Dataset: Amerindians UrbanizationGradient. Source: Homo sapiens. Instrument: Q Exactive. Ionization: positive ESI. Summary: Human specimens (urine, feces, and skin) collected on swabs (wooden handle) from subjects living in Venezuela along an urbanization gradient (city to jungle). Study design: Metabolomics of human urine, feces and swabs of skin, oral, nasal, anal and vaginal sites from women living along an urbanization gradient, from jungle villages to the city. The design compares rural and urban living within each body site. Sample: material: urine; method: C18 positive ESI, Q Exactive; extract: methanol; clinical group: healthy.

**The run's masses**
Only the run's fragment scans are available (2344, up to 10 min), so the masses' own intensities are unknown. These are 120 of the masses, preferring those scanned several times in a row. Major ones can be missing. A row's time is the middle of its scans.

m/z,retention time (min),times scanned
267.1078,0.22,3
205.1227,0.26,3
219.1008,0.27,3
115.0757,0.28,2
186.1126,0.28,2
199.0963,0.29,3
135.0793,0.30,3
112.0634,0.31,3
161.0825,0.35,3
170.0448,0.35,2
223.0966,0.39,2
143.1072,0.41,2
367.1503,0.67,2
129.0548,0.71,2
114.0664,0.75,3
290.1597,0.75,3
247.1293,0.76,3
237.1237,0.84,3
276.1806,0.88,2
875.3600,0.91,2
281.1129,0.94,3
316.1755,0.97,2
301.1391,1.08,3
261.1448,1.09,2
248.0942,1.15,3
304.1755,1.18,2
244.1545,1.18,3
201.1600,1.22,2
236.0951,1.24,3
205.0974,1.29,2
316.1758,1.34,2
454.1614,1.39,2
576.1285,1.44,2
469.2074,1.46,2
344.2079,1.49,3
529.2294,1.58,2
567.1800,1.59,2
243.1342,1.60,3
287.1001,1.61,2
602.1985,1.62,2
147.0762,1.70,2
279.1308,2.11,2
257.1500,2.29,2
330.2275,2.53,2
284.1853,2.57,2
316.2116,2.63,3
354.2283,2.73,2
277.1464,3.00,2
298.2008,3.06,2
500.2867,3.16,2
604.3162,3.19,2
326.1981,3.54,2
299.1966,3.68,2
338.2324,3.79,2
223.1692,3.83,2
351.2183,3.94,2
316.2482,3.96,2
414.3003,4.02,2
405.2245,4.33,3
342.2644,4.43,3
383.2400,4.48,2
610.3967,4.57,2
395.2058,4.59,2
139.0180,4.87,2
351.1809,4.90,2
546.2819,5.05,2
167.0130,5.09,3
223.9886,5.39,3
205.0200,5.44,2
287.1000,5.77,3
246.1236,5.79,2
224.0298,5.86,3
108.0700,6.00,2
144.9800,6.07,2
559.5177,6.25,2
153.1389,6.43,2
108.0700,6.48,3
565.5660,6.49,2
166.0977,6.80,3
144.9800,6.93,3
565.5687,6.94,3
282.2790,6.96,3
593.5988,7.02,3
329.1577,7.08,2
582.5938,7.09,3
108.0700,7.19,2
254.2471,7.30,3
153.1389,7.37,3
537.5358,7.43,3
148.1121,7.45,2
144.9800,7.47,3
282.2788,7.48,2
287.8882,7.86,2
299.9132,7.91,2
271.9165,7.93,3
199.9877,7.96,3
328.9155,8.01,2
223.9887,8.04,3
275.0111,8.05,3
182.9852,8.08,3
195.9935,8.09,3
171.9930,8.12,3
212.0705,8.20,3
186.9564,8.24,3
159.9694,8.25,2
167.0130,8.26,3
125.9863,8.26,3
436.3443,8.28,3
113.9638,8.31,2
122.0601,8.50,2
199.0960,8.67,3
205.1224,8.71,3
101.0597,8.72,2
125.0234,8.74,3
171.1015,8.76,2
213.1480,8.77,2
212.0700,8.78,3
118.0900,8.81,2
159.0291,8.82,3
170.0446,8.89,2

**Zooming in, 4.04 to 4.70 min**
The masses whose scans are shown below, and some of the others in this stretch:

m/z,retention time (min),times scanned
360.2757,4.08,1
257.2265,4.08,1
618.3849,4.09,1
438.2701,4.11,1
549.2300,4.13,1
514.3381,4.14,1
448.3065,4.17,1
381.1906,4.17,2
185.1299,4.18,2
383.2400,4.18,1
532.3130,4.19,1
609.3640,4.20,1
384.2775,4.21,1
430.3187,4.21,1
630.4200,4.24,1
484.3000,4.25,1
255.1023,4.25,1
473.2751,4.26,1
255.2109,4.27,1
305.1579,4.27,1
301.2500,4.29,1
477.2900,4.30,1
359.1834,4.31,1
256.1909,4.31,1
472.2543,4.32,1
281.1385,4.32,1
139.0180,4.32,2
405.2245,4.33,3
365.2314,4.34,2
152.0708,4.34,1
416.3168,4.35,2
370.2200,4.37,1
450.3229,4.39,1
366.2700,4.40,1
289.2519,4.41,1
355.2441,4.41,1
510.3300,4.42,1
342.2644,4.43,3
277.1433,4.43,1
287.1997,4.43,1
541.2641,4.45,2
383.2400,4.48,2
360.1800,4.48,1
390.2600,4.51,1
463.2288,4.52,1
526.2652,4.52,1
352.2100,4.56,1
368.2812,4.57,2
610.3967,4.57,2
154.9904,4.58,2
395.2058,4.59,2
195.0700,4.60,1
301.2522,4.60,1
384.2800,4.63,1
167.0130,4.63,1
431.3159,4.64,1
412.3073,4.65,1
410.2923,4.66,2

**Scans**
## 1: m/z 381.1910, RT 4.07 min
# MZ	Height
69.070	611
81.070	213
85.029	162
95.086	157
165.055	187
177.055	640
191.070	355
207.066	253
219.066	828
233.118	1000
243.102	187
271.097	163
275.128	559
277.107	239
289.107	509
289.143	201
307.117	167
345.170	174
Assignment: Likely formula C20H28O7 ([M+H]+, ion C20H29O7+).
Candidates for C20H28O7 [M+H]+, with the chance of each: CC(C)=CCC1(O)C(=O)C(C(=O)C(C)C)=C(O)C1(O)C(=O)C=CC(C)(C)O, p=0.41; CC(C)=CC1C(=O)C2(O)C(O)=C(C(=O)C(C)C)C(=O)C2(O)CC1C(C)(C)O, p=0.03; none of these, p=0.56
Annotated peaks: 69.070: C5H9+; 81.070: C6H9+; 85.029: C4H5O2+; 95.086: C7H11+; 165.055: C9H9O3+; 177.055: C10H9O3+; 191.070: C11H11O3+ loss of C9H18O4; 207.066: C11H11O4+ loss of C9H18O3; 219.066: C12H11O4+ loss of C8H18O3; 233.118: C14H17O3+ loss of C6H12O4; 275.128: C16H19O4+ loss of C4H10O3; 277.107: C15H17O5+ loss of C5H12O2; 289.143: C17H21O4+ loss of C3H8O3; 307.117: C16H19O6+ loss of C4H10O; 345.170: C20H25O5+ loss of 2 H2O

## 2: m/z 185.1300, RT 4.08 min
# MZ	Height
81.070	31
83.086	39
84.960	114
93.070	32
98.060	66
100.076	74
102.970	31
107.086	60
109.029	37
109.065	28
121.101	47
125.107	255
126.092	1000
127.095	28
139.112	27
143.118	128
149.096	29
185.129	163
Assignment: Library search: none. No formula scored well. Fragments with one fitting formula: 143.118 C7H15N2O+, 126.092 C7H12NO+, 125.107 C7H13N2+, 107.086 C8H11+, 100.076 C5H10NO+, 98.060 C5H8NO+.

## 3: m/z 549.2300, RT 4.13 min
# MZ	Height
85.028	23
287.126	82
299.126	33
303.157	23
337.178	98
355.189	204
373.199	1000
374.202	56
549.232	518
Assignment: Likely formula C26H38O11 ([M+Na]+, ion C26H38NaO11+).
Annotated peaks: 287.126: C15H20NaO4+; 337.178: C20H26NaO3+; 355.189: C20H28NaO4+ loss of C6H10O7; 373.199: C20H30NaO5+ loss of C6H8O6; 549.232: C26H38NaO11+ precursor

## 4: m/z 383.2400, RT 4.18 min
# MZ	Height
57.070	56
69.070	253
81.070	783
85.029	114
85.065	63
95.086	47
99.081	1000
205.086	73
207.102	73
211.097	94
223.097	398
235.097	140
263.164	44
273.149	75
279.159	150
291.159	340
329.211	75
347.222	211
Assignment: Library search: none. No formula scored well. Fragments with one fitting formula: 99.081 C6H11O+, 85.065 C5H9O+, 85.029 C4H5O2+, 81.070 C6H9+, 69.070 C5H9+, 57.070 C4H9+.

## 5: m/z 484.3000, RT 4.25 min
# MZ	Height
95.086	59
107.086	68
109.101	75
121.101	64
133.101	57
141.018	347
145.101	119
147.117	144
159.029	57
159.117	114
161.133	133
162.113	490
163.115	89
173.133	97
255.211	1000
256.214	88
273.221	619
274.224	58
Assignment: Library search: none. No formula scored well. Fragments with one fitting formula: 173.133 C13H17+, 162.113 C7H16NO3+, 161.133 C12H17+, 159.117 C12H15+, 147.117 C11H15+, 145.101 C11H13+, 133.101 C10H13+, 121.101 C9H13+, 109.101 C8H13+, 107.086 C8H11+, 95.086 C7H11+.

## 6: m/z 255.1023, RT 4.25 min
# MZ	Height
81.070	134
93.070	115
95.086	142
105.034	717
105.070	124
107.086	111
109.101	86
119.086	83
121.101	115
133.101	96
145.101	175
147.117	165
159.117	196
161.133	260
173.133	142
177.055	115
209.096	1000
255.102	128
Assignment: Tentatively Ketoprofen, CC(C(=O)O)c1cccc(C(=O)c2ccccc2)c1 (C16H14O3, [M+H]+). Class: Benzene and substituted derivatives.
Candidates for C16H14O3 [M+H]+, with the chance of each: Ketoprofen, CC(C(=O)O)c1cccc(C(=O)c2ccccc2)c1, p=0.69; none of these, p=0.31
Annotated peaks: 81.070: C6H9+ loss of C10H6O3; 93.070: C7H9+ loss of C9H6O3; 105.034: C7H5O+ loss of C9H10O2; 105.070: C8H9+ loss of C8H6O3; 107.086: C8H11+ loss of C8H4O3; 119.086: C9H11+ loss of C7H4O3; 177.055: C10H9O3+ loss of C6H6; 209.096: C15H13O+ loss of CH2O2; 255.102: C16H15O3+ precursor

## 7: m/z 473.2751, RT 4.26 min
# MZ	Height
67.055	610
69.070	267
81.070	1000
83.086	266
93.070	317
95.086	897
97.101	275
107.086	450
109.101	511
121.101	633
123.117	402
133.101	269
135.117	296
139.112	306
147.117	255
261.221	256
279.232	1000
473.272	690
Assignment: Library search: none. Tentative formulas, best first: C24H41O9+, score 0.87. If C24H41O9+: assigned ions: 279.232 C18H31O2+, 261.221 C18H29O+, 147.117 C11H15+, 139.112 C9H15O+, 135.117 C10H15+, 133.101 C10H13+, 123.117 C9H15+, 121.101 C9H13+, 109.101 C8H13+, 107.086 C8H11+, 97.101 C7H13+, 95.086 C7H11+, 93.070 C7H9+, 83.086 C6H11+, 81.070 C6H9+, 69.070 C5H9+, 67.055 C5H7+.

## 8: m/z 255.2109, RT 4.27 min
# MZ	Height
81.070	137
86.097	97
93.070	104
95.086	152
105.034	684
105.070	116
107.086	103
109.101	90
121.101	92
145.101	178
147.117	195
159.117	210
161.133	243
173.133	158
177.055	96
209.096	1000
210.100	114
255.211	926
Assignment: Ion formula probably C19H27+. Possibly formed in the source.

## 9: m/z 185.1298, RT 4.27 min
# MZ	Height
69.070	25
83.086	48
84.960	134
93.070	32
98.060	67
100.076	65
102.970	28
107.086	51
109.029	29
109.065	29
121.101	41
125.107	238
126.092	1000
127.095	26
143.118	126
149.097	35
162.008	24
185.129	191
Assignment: Likely formula C9H16N2O2 ([M+H]+, ion C9H17N2O2+).
Candidates for C9H16N2O2 [M+H]+, with the chance of each: N-[3-(2-oxopyrrolidin-1-yl)propyl]acetamide, CC(=O)NCCCN1CCCC1=O, p=0.35; none of these, p=0.65
Annotated peaks: 83.086: C6H11+ loss of C3H6N2O2; 98.060: C5H8NO+ loss of C4H9NO; 100.076: C5H10NO+ loss of C4H7NO; 107.086: C8H11+ loss of CH6N2O2; 125.107: C7H13N2+ loss of C2H4O2; 126.092: C7H12NO+ loss of C2H5NO; 143.118: C7H15N2O+ loss of C2H2O; 185.129: C9H17N2O2+ precursor

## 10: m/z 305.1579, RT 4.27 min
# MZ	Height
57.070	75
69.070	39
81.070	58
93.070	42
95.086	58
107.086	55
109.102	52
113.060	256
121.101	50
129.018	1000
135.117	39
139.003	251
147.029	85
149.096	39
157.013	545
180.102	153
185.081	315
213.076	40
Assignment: Tentatively 5-butoxy-3-butoxycarbonyl-3-hydroxy-5-oxopentanoic acid, CCCCOC(=O)CC(O)(CC(=O)O)C(=O)OCCCC or a related isomer (C14H24O7, [M+H]+).
Candidates for C14H24O7 [M+H]+, with the chance of each: 5-butoxy-3-butoxycarbonyl-3-hydroxy-5-oxopentanoic acid, CCCCOC(=O)CC(O)(CC(=O)O)C(=O)OCCCC, p=0.36; 1,3-Dibutyl citrate, CCCCOC(=O)CC(O)(CC(=O)OCCCC)C(=O)O, p=0.22; CCCCOC(=O)CC(O)(CC(=O)OCC)C(=O)OCC, p=0.03; none of these, p=0.39
Annotated peaks: 57.070: C4H9+; 81.070: C6H9+; 93.070: C7H9+; 95.086: C7H11+; 107.086: C8H11+ loss of C6H14O7; 109.102: C8H13+ loss of C6H12O7; 113.060: C6H9O2+ loss of C8H16O5; 121.101: C9H13+ loss of C5H12O7; 129.018: C5H5O4+ loss of C9H20O3; 147.029: C5H7O5+ loss of C9H18O2; 157.013: C6H5O5+; 185.081: C9H13O4+ loss of C5H12O3

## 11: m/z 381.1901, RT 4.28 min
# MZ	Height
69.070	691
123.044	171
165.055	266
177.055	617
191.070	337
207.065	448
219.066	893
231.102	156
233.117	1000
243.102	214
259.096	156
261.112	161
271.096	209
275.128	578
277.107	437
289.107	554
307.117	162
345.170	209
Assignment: Likely formula C20H28O7 ([M+H]+, ion C20H29O7+).
Candidates for C20H28O7 [M+H]+, with the chance of each: CC(C)=CCC1(O)C(=O)C(C(=O)C(C)C)=C(O)C1(O)C(=O)C=CC(C)(C)O, p=0.41; CC(C)=CC1C(=O)C2(O)C(O)=C(C(=O)C(C)C)C(=O)C2(O)CC1C(C)(C)O, p=0.03; none of these, p=0.56
Annotated peaks: 69.070: C5H9+; 123.044: C7H7O2+; 165.055: C9H9O3+; 177.055: C10H9O3+; 191.070: C11H11O3+ loss of C9H18O4; 207.065: C11H11O4+ loss of C9H18O3; 219.066: C12H11O4+ loss of C8H18O3; 231.102: C14H15O3+ loss of C6H14O4; 233.117: C14H17O3+ loss of C6H12O4; 261.112: C15H17O4+ loss of C5H12O3; 275.128: C16H19O4+ loss of C4H10O3; 277.107: C15H17O5+ loss of C5H12O2; 307.117: C16H19O6+ loss of C4H10O; 345.170: C20H25O5+ loss of 2 H2O

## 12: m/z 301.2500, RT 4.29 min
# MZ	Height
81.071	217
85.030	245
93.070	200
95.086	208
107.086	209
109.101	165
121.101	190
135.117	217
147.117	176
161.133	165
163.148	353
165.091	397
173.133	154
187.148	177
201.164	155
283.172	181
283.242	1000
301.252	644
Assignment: Ion formula probably C21H33O+.
Annotated peaks: 93.070: C7H9+; 95.086: C7H11+; 107.086: C8H11+ loss of C13H22O; 109.101: C8H13+ loss of C13H20O; 121.101: C9H13+ loss of C12H20O; 135.117: C10H15+ loss of C11H18O; 147.117: C11H15+ loss of C10H18O; 161.133: C12H17+ loss of C9H16O; 163.148: C12H19+ loss of C9H14O; 173.133: C13H17+ loss of C8H16O; 187.148: C14H19+ loss of C7H14O; 201.164: C15H21+ loss of C6H12O; 283.242: C21H31+ loss of H2O; 301.252: C21H33O+ precursor

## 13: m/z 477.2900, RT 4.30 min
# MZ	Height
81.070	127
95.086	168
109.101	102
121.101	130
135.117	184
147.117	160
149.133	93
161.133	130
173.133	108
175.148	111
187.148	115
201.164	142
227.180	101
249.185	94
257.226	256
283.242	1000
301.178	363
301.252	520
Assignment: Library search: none. Tentative formulas, best first: C25H41N4O3S+, score 0.17. Fragments with one fitting formula: 173.133 C13H17+, 161.133 C12H17+, 149.133 C11H17+, 147.117 C11H15+, 135.117 C10H15+, 121.101 C9H13+, 109.101 C8H13+, 95.086 C7H11+, 81.070 C6H9+.

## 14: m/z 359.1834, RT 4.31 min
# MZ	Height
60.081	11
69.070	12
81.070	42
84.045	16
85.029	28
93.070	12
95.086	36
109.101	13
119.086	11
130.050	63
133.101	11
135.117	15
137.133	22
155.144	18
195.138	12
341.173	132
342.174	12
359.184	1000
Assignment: Likely formula C19H28O5 ([M+Na]+, ion C19H28NaO5+).
Annotated peaks: 69.070: C5H9+; 81.070: C6H9+; 85.029: C4H5O2+; 93.070: C7H9+; 95.086: C7H11+; 109.101: C8H13+; 119.086: C9H11+; 133.101: C10H13+; 135.117: C10H15+; 137.133: C10H17+; 155.144: C10H19O+; 195.138: C12H19O2+ loss of C7H9NaO3; 341.173: C19H26NaO4+ loss of H2O; 359.184: C19H28NaO5+ precursor

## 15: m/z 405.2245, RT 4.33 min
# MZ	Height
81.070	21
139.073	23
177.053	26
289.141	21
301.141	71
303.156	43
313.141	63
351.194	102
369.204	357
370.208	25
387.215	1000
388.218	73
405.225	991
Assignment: Likely formula C21H34O6 ([M+Na]+, ion C21H34NaO6+).
Annotated peaks: 301.141: C16H22NaO4+ loss of C5H12O2; 303.156: C16H24NaO4+ loss of C5H10O2; 387.215: C21H32NaO5+ loss of H2O; 405.225: C21H34NaO6+ precursor

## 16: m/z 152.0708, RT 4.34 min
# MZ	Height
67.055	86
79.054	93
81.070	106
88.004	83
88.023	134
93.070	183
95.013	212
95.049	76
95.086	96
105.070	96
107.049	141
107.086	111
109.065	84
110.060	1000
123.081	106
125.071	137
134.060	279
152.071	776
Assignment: Likely formula C8H9NO2 ([M+H]+, ion C8H10NO2+).
Candidates for C8H9NO2 [M+H]+, with the chance of each: Acetaminophen, CC(=O)Nc1ccc(O)cc1, p=0.19; 1,2,3,6-Tetrahydrophthalimide, O=C1NC(=O)C2CC=CCC12, p=0.11; 2-Acetamidophenol, CC(=O)Nc1ccccc1O, p=0.05; none of these, p=0.65
Annotated peaks: 67.055: C5H7+ loss of C3H3NO2; 79.054: C6H7+ loss of C2H3NO2; 81.070: C6H9+ loss of C2HNO2; 93.070: C7H9+ loss of CHNO2; 95.013: C5H3O2+ loss of C3H7N; 95.049: C6H7O+ loss of C2H3NO; 107.049: C7H7O+ loss of CH3NO; 109.065: C7H9O+ loss of HNCO; 110.060: C6H8NO+ loss of C2H2O; 134.060: C8H8NO+ loss of H2O; 152.071: C8H10NO2+ precursor

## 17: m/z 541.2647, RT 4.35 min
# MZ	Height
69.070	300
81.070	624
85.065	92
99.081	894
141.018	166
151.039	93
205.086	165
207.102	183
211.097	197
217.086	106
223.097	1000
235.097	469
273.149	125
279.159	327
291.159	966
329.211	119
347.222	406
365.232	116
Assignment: Ion formula probably C27H41O11+.
Annotated peaks: 69.070: C5H9+; 81.070: C6H9+; 85.065: C5H9O+; 99.081: C6H11O+; 141.018: C6H5O4+; 151.039: C8H7O3+; 205.086: C12H13O3+; 207.102: C12H15O3+; 211.097: C11H15O4+; 217.086: C13H13O3+; 223.097: C12H15O4+; 235.097: C13H15O4+; 273.149: C17H21O3+; 279.159: C16H23O4+; 291.159: C17H23O4+; 329.211: C21H29O3+; 347.222: C21H31O4+ loss of C6H10O7; 365.232: C21H33O5+ loss of C6H8O6

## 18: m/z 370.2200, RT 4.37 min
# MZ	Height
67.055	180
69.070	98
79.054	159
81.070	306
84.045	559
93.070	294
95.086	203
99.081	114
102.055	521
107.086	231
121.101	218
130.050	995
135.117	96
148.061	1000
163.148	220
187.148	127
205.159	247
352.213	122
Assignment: Likely formula C19H31NO6 ([M+H]+, ion C19H32NO6+).
Annotated peaks: 67.055: C5H7+; 69.070: C5H9+; 79.054: C6H7+; 81.070: C6H9+; 84.045: C4H6NO+; 93.070: C7H9+; 95.086: C7H11+; 99.081: C6H11O+; 102.055: C4H8NO2+; 107.086: C8H11+; 121.101: C9H13+; 130.050: C5H8NO3+; 135.117: C10H15+; 148.061: C5H10NO4+; 163.148: C12H19+; 187.148: C14H19+ loss of C5H13NO6; 205.159: C14H21O+ loss of C5H11NO5; 352.213: C19H30NO5+ loss of H2O

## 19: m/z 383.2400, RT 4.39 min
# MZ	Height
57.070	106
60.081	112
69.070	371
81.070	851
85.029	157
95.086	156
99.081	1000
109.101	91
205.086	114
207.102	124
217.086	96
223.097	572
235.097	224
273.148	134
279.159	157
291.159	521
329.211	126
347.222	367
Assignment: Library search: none. No formula scored well. Fragments with one fitting formula: 109.101 C8H13+, 99.081 C6H11O+, 95.086 C7H11+, 85.029 C4H5O2+, 81.070 C6H9+, 69.070 C5H9+, 60.081 C3H10N+, 57.070 C4H9+. Commonly read as 85.029 (the acylcarnitine marker), though other structures fit.

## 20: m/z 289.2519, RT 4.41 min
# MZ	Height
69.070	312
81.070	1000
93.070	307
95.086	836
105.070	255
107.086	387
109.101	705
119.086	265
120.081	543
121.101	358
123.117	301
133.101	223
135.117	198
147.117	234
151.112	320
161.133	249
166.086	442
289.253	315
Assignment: The ion is best explained as C20H33O+.
Annotated peaks: 69.070: C5H9+; 81.070: C6H9+; 93.070: C7H9+ loss of C13H24O; 95.086: C7H11+ loss of C13H22O; 105.070: C8H9+ loss of C12H24O; 107.086: C8H11+ loss of C12H22O; 109.101: C8H13+ loss of C12H20O; 119.086: C9H11+ loss of C11H22O; 121.101: C9H13+ loss of C11H20O; 123.117: C9H15+ loss of C11H18O; 133.101: C10H13+ loss of C10H20O; 135.117: C10H15+ loss of C10H18O; 147.117: C11H15+ loss of C9H18O; 151.112: C10H15O+ loss of C10H18; 161.133: C12H17+ loss of C8H16O; 289.253: C20H33O+ precursor

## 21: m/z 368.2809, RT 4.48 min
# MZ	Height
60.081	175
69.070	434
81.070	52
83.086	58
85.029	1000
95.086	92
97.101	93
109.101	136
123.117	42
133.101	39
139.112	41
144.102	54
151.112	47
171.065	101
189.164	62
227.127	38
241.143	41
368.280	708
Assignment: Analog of CAR 18:2; mass difference -56.0626, -C4H8. Formula C21H37NO4, [M+H]+. Likely change: C4H8 fewer (shorter chain). The formula is firmer than the structure.
Annotated peaks: 60.081: C3H10N+; 69.070: C5H9+; 81.070: C6H9+; 83.086: C6H11+; 85.029: C4H5O2+; 95.086: C7H11+; 97.101: C7H13+; 109.101: C8H13+; 123.117: C9H15+; 144.102: C7H14NO2+; 368.280: C21H38NO4+ precursor

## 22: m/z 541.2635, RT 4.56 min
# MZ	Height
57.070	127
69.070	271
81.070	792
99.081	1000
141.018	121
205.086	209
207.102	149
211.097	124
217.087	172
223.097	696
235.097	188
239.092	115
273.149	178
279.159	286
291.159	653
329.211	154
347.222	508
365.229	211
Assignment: Ion formula probably C27H41O11+.
Annotated peaks: 57.070: C4H9+; 69.070: C5H9+; 81.070: C6H9+; 99.081: C6H11O+; 141.018: C6H5O4+; 205.086: C12H13O3+; 207.102: C12H15O3+; 211.097: C11H15O4+; 217.087: C13H13O3+; 223.097: C12H15O4+; 235.097: C13H15O4+; 239.092: C12H15O5+; 273.149: C17H21O3+; 279.159: C16H23O4+; 291.159: C17H23O4+; 329.211: C21H29O3+; 347.222: C21H31O4+ loss of C6H10O7

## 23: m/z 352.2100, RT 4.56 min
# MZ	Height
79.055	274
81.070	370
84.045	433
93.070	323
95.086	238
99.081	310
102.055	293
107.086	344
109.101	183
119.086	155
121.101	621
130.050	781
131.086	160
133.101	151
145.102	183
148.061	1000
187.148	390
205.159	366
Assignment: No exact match. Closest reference: FA 16:3 amide of glutamic acid ([M+H]+ 380.2431), shifted by -28.0313 (-C2H4). So [M+H]+ of C19H29NO5. Most simply C2H4 fewer (chain two carbons shorter), position undetermined. The scaffold is a hypothesis.
Annotated peaks: 79.055: C6H7+; 81.070: C6H9+; 84.045: C4H6NO+; 93.070: C7H9+; 95.086: C7H11+; 102.055: C4H8NO2+; 107.086: C8H11+; 109.101: C8H13+; 119.086: C9H11+; 121.101: C9H13+; 130.050: C5H8NO3+; 131.086: C10H11+; 133.101: C10H13+; 145.102: C11H13+; 148.061: C5H10NO4+; 187.148: C14H19+ loss of C5H11NO5; 205.159: C14H21O+ loss of C5H9NO4

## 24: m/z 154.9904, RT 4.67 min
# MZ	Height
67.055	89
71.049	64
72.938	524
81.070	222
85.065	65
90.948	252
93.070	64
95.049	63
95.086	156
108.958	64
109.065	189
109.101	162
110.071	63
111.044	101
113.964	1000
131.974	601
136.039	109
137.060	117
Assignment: Likely inorganic or metal-containing ion.

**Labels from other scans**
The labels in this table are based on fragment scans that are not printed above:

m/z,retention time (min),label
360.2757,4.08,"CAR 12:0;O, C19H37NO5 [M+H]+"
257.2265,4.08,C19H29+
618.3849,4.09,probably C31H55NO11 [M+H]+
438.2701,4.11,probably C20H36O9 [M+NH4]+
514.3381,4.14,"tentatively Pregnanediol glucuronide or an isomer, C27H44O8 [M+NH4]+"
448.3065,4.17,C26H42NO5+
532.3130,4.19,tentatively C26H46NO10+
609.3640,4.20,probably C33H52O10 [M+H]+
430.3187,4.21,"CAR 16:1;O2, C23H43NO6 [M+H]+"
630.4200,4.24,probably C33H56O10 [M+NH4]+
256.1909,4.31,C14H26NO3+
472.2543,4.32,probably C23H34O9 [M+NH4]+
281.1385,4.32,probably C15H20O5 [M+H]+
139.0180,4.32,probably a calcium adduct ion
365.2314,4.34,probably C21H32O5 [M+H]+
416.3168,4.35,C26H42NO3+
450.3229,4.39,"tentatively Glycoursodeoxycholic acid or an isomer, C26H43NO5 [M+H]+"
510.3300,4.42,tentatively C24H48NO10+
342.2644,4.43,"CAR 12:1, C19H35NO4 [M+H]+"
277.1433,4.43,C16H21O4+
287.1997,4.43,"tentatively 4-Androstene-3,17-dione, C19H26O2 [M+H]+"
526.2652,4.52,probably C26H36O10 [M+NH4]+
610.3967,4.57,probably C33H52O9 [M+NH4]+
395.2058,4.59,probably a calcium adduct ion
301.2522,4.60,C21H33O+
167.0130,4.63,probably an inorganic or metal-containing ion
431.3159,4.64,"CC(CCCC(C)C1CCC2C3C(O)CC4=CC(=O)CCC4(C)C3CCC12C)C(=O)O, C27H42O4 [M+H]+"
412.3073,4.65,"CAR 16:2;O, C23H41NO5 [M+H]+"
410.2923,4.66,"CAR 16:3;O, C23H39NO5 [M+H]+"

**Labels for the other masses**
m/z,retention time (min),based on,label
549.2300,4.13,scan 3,probably C26H38O11 [M+Na]+
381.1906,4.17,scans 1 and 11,probably C20H28O7 [M+H]+
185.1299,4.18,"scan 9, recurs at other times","probably C9H16N2O2 [M+H]+ (perhaps background, or a peak's tail)"
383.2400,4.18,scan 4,unknown
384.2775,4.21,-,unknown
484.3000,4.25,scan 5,unknown
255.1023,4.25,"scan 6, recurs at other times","tentatively Ketoprofen, C16H14O3 [M+H]+ (perhaps background, or a peak's tail)"
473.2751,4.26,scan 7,unknown
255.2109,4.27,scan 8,tentatively C19H27+
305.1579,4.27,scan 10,"tentatively 5-butoxy-3-butoxycarbonyl-3-hydroxy-5-oxopentanoic acid or an isomer, C14H24O7 [M+H]+"
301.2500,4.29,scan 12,tentatively C21H33O+
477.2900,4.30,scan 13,unknown
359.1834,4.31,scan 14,probably C19H28O5 [M+Na]+
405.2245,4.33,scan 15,probably C21H34O6 [M+Na]+
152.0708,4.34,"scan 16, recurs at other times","probably C8H9NO2 [M+H]+ (perhaps background, or a peak's tail)"
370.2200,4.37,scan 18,probably C19H31NO6 [M+H]+
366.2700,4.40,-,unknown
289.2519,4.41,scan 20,C20H33O+
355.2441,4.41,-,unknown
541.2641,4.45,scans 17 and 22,tentatively C27H41O11+
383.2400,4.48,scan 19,unknown
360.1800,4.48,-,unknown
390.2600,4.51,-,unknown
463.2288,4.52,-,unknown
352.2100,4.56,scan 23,probably C19H29NO5 [M+H]+
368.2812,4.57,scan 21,probably C21H37NO4 [M+H]+
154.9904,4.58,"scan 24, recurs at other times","probably an inorganic or metal-containing ion (perhaps background, or a peak's tail)"
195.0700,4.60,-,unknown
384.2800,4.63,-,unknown